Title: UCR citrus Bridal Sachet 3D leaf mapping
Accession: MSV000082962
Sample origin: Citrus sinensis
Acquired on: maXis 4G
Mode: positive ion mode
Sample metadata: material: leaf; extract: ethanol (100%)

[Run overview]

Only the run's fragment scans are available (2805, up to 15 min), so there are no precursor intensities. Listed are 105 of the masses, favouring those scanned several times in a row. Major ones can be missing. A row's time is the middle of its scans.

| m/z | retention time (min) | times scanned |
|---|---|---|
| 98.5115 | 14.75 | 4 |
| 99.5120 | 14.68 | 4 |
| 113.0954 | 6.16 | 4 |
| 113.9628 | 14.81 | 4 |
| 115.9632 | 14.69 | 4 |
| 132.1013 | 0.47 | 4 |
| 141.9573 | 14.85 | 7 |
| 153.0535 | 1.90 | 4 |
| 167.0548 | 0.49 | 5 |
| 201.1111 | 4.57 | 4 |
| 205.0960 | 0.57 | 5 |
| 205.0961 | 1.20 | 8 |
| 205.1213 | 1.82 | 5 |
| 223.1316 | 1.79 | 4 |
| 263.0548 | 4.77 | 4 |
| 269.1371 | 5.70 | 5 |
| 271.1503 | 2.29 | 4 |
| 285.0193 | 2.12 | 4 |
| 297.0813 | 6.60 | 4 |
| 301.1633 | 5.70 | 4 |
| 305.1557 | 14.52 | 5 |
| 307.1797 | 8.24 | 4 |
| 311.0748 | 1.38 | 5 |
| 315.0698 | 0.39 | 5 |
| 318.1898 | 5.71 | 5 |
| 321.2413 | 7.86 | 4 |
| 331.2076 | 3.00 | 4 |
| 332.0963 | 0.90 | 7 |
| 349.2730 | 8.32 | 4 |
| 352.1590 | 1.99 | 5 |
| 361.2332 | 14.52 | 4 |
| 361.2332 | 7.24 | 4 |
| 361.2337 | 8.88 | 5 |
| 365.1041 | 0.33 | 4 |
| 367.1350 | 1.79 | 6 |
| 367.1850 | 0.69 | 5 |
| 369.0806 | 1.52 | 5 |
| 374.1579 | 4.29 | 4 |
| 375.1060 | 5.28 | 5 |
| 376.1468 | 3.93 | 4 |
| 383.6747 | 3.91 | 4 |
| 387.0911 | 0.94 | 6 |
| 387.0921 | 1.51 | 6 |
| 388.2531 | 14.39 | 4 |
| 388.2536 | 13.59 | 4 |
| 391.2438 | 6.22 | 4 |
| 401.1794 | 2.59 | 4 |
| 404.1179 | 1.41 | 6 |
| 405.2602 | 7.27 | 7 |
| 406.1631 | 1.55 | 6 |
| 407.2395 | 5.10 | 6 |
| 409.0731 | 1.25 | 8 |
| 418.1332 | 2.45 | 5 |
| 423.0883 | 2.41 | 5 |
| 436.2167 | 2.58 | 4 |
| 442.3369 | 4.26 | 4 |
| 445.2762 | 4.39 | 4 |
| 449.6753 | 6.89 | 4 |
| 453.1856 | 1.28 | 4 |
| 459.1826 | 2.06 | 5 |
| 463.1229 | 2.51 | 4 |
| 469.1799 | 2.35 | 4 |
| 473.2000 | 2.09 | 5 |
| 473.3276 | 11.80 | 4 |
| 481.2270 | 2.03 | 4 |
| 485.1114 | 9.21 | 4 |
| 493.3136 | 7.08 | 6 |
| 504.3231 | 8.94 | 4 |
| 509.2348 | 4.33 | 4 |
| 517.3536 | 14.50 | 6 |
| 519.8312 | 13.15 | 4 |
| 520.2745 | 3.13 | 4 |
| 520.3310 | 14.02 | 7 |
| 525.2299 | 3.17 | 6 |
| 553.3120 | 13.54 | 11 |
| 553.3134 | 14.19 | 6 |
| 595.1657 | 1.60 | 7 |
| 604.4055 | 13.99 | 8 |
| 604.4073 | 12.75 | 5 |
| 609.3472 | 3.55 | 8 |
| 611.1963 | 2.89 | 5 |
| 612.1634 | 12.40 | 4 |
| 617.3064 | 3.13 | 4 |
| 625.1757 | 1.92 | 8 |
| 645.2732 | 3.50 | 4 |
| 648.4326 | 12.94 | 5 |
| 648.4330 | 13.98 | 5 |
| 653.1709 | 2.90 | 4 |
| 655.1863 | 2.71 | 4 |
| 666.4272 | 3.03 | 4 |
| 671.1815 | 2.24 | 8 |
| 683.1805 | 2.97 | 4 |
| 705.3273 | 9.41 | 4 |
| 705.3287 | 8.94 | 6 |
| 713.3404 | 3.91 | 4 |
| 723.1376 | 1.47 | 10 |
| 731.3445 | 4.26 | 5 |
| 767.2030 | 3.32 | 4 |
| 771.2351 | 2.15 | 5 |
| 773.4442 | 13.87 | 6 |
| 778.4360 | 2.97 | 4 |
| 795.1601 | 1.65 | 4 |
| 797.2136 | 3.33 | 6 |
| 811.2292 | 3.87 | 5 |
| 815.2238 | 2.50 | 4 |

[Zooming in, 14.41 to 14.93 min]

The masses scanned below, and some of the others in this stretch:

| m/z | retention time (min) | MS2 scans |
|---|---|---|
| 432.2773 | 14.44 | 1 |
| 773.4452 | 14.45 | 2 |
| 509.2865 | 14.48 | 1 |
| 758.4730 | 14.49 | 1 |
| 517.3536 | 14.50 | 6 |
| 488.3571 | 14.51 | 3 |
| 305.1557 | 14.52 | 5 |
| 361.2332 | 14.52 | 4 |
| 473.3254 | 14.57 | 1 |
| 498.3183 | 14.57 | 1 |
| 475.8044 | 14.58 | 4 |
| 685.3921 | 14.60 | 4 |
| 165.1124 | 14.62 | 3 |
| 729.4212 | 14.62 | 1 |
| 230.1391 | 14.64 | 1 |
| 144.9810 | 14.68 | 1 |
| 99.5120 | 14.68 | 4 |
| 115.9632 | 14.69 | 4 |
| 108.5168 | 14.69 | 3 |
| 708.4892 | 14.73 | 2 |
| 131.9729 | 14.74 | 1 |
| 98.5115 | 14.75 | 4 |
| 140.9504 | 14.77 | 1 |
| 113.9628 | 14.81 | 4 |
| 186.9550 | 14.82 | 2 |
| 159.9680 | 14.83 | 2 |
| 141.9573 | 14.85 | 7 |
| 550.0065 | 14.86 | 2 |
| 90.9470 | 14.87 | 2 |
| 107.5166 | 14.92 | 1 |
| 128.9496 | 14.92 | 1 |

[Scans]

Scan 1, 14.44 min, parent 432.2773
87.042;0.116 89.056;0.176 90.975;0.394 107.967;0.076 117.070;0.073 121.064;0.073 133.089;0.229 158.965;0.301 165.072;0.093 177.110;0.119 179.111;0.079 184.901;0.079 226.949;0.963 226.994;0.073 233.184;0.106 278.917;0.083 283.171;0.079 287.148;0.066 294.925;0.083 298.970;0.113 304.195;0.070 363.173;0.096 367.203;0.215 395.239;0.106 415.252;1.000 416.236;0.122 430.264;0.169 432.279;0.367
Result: Ion formula probably C18H42NO10+. The call may need more than this one scan. Much of the strong signal is not assigned to this ion.

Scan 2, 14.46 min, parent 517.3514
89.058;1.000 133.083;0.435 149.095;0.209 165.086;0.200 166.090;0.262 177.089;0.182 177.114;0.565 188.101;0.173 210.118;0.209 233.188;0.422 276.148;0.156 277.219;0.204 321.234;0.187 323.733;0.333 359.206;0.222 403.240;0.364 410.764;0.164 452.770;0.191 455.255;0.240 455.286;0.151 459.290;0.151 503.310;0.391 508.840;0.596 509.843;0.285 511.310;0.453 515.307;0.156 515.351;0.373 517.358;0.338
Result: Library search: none. No confident formula. Small ions: 89.058 C4H9O2+.

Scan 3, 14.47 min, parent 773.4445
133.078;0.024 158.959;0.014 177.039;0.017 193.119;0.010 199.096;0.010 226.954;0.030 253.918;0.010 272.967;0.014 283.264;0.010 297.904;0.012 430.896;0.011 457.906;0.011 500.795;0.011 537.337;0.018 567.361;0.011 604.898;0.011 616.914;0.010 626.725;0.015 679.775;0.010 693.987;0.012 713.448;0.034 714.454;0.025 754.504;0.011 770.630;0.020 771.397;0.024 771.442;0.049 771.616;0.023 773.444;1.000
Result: Ion formula probably C41H66NaO12+. This scan alone may not settle the call.

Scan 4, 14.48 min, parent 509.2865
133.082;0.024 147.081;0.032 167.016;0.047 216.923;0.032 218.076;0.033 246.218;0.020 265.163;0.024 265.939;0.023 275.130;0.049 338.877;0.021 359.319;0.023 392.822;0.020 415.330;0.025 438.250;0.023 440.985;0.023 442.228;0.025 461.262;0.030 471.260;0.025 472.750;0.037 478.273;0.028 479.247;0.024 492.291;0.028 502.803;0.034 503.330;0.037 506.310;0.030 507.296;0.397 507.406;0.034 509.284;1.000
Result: Ion formula C26H46KO7+; adduct and structure open. This ion alone may not settle the call.

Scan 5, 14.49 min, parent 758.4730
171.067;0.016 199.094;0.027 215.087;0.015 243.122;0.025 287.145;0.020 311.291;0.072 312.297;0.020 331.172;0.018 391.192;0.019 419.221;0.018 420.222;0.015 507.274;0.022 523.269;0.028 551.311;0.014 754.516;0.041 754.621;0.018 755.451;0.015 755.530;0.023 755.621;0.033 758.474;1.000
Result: Ion formula probably C32H72NO18+. This ion alone may not settle the call.

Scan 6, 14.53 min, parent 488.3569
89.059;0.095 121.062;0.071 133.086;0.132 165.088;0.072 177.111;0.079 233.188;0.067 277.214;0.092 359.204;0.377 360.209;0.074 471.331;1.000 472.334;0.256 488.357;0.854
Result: Likely CC(C)(C)CC(C)(C)c1ccc(OCCOCCOCCOCCOCCOCCO)cc1 (C26H46O7, [M+NH4]+). Likely class: Benzene and substituted derivatives.
Annotated peaks:
  488.357: precursor
  471.331: C26H47O7+
  359.204: C18H31O7+
  233.188: C16H25O+
Structure candidates for C26H46O7 [M+NH4]+, most likely first:
  77% CC(C)(C)CC(C)(C)c1ccc(OCCOCCOCCOCCOCCOCCO)cc1
  23% other

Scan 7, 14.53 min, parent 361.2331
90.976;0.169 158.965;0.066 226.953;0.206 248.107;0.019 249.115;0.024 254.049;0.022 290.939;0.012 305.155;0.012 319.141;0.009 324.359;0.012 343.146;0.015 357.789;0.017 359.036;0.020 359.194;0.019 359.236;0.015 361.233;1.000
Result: Ion formula probably C20H34NaO4+. This scan alone may not settle the call.

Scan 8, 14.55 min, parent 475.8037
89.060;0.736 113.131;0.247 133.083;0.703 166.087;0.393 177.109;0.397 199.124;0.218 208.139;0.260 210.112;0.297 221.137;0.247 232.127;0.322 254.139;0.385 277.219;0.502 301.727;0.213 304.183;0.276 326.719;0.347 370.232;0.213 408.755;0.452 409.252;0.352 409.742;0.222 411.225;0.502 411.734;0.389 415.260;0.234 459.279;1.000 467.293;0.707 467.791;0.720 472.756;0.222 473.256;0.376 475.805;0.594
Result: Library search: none. No confident formula. Small ions: 113.131 C8H17+, 89.060 C4H9O2+.

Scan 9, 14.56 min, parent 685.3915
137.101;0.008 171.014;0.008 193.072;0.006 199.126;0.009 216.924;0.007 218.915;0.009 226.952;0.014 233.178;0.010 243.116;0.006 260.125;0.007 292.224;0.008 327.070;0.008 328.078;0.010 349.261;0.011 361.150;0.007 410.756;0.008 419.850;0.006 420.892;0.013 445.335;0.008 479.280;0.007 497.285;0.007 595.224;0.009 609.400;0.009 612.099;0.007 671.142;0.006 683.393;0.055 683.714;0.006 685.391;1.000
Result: Ion formula probably C34H62KO11+. This ion alone may not settle the call.

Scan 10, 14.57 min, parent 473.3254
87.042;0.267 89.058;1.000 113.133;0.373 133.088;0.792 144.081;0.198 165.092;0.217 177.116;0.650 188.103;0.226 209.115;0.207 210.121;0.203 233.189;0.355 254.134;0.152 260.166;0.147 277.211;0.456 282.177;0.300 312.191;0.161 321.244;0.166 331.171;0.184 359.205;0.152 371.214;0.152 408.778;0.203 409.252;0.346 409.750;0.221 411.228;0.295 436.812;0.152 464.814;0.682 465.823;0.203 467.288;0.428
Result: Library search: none. No confident formula. Small ions: 144.081 C10H10N+, 113.133 C8H17+, 89.058 C4H9O2+, 87.042 C4H7O2+.

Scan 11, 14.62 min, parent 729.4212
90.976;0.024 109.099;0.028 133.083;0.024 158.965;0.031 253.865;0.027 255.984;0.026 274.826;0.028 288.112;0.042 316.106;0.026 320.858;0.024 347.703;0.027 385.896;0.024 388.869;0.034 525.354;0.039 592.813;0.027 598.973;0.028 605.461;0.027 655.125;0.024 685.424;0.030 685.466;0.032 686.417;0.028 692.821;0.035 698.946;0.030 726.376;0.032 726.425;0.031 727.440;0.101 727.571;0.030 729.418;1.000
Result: Ion formula probably C39H62NaO11+. This scan alone may not settle the call.

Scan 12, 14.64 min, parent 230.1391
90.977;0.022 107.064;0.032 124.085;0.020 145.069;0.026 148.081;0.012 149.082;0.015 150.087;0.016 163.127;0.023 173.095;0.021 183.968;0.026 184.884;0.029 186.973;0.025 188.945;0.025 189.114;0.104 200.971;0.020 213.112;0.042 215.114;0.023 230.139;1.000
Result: Ion formula C12H16N5+; adduct and structure open. This scan alone may not settle the call.

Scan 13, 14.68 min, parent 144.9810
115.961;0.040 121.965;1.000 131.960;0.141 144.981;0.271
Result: Likely inorganic or metal-containing ion.

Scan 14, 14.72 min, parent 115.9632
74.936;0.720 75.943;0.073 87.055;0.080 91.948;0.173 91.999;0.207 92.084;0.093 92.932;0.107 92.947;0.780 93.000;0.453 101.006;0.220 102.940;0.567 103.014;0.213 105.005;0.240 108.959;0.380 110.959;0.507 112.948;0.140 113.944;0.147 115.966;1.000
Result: Likely inorganic or metal-containing ion.

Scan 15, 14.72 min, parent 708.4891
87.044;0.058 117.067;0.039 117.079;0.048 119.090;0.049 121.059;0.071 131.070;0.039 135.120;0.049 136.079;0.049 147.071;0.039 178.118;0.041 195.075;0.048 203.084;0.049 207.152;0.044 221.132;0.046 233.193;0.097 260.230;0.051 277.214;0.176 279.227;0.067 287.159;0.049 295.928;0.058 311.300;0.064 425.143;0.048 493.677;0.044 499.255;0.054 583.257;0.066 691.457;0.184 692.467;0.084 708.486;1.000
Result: Ion formula C36H70NO12+; adduct and structure open. This scan alone may not settle the call.

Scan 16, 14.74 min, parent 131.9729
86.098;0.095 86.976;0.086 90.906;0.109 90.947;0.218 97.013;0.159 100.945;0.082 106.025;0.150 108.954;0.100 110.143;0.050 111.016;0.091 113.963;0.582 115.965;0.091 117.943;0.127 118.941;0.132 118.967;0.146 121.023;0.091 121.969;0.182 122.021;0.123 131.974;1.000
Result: Likely inorganic or metal-containing ion. This scan alone may not settle the call.

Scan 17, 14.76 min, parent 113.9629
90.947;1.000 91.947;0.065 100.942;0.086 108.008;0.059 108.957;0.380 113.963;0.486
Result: Likely inorganic or metal-containing ion.

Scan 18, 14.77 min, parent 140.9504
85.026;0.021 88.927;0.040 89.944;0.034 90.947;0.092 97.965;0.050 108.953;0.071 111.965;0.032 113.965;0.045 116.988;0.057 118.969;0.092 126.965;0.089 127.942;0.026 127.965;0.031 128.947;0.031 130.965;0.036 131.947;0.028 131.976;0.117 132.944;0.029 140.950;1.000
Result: Likely inorganic or metal-containing ion. This scan alone may not settle the call.

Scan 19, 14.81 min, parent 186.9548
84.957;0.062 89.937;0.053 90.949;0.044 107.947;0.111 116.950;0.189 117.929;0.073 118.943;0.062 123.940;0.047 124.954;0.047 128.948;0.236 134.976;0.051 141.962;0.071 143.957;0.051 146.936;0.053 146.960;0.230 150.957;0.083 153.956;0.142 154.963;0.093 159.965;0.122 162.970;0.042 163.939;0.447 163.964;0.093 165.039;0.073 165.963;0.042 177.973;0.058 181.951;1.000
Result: Likely inorganic or metal-containing ion. This scan alone may not settle the call.

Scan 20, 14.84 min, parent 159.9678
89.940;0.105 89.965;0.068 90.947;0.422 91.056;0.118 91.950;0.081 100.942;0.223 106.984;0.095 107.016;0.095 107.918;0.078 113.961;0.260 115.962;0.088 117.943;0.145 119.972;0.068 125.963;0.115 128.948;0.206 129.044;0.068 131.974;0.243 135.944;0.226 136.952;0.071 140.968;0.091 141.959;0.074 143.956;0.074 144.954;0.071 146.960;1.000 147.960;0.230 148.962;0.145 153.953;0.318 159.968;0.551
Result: Likely inorganic or metal-containing ion.

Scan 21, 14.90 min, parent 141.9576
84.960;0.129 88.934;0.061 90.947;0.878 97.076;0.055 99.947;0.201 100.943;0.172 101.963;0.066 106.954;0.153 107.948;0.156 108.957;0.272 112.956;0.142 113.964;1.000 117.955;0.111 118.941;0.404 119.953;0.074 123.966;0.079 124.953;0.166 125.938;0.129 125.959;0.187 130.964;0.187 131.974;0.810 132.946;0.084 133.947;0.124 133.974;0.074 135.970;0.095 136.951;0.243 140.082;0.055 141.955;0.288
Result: Likely inorganic or metal-containing ion.

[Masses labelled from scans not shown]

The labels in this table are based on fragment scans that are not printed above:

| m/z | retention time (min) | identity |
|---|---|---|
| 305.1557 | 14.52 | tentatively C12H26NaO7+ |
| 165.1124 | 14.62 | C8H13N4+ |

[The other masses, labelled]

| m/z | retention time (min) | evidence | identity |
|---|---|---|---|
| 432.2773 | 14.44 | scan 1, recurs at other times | tentatively C18H42NO10+ (the spectrum may be mixed) (perhaps background, or a peak's tail) |
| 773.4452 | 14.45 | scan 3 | tentatively C41H66NaO12+ |
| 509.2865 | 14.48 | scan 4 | probably C26H46KO7+ |
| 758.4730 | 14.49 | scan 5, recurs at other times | tentatively C32H72NO18+ (perhaps background, or a peak's tail) |
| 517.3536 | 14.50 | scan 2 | unassigned |
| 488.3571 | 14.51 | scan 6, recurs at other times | likely CC(C)(C)CC(C)(C)c1ccc(OCCOCCOCCOCCOCCOCCO)cc1, C26H46O7 [M+NH4]+, usually a lab contaminant (perhaps background, or a peak's tail) |
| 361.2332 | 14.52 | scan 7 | tentatively C20H34NaO4+ |
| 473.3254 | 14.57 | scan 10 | unassigned |
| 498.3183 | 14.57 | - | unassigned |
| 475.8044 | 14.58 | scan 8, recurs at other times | unassigned (perhaps background, or a peak's tail) |
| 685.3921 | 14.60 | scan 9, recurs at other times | tentatively C34H62KO11+ (perhaps background, or a peak's tail) |
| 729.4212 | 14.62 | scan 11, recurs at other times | tentatively C39H62NaO11+ (perhaps background, or a peak's tail) |
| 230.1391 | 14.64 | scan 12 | probably C12H16N5+ |
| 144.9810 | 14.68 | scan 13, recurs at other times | probably an inorganic or metal-containing ion (perhaps background, or a peak's tail) |
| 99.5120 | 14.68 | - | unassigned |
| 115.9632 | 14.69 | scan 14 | probably an inorganic or metal-containing ion |
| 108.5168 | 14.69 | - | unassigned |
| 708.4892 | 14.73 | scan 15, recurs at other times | probably C36H70NO12+ (perhaps background, or a peak's tail) |
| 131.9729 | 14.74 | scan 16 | probably an inorganic or metal-containing ion |
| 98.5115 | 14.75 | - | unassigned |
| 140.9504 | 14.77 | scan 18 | probably an inorganic or metal-containing ion |
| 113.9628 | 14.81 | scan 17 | probably an inorganic or metal-containing ion |
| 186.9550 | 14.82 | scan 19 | probably an inorganic or metal-containing ion |
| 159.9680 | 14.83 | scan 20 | probably an inorganic or metal-containing ion |
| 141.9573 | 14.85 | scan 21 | probably an inorganic or metal-containing ion |
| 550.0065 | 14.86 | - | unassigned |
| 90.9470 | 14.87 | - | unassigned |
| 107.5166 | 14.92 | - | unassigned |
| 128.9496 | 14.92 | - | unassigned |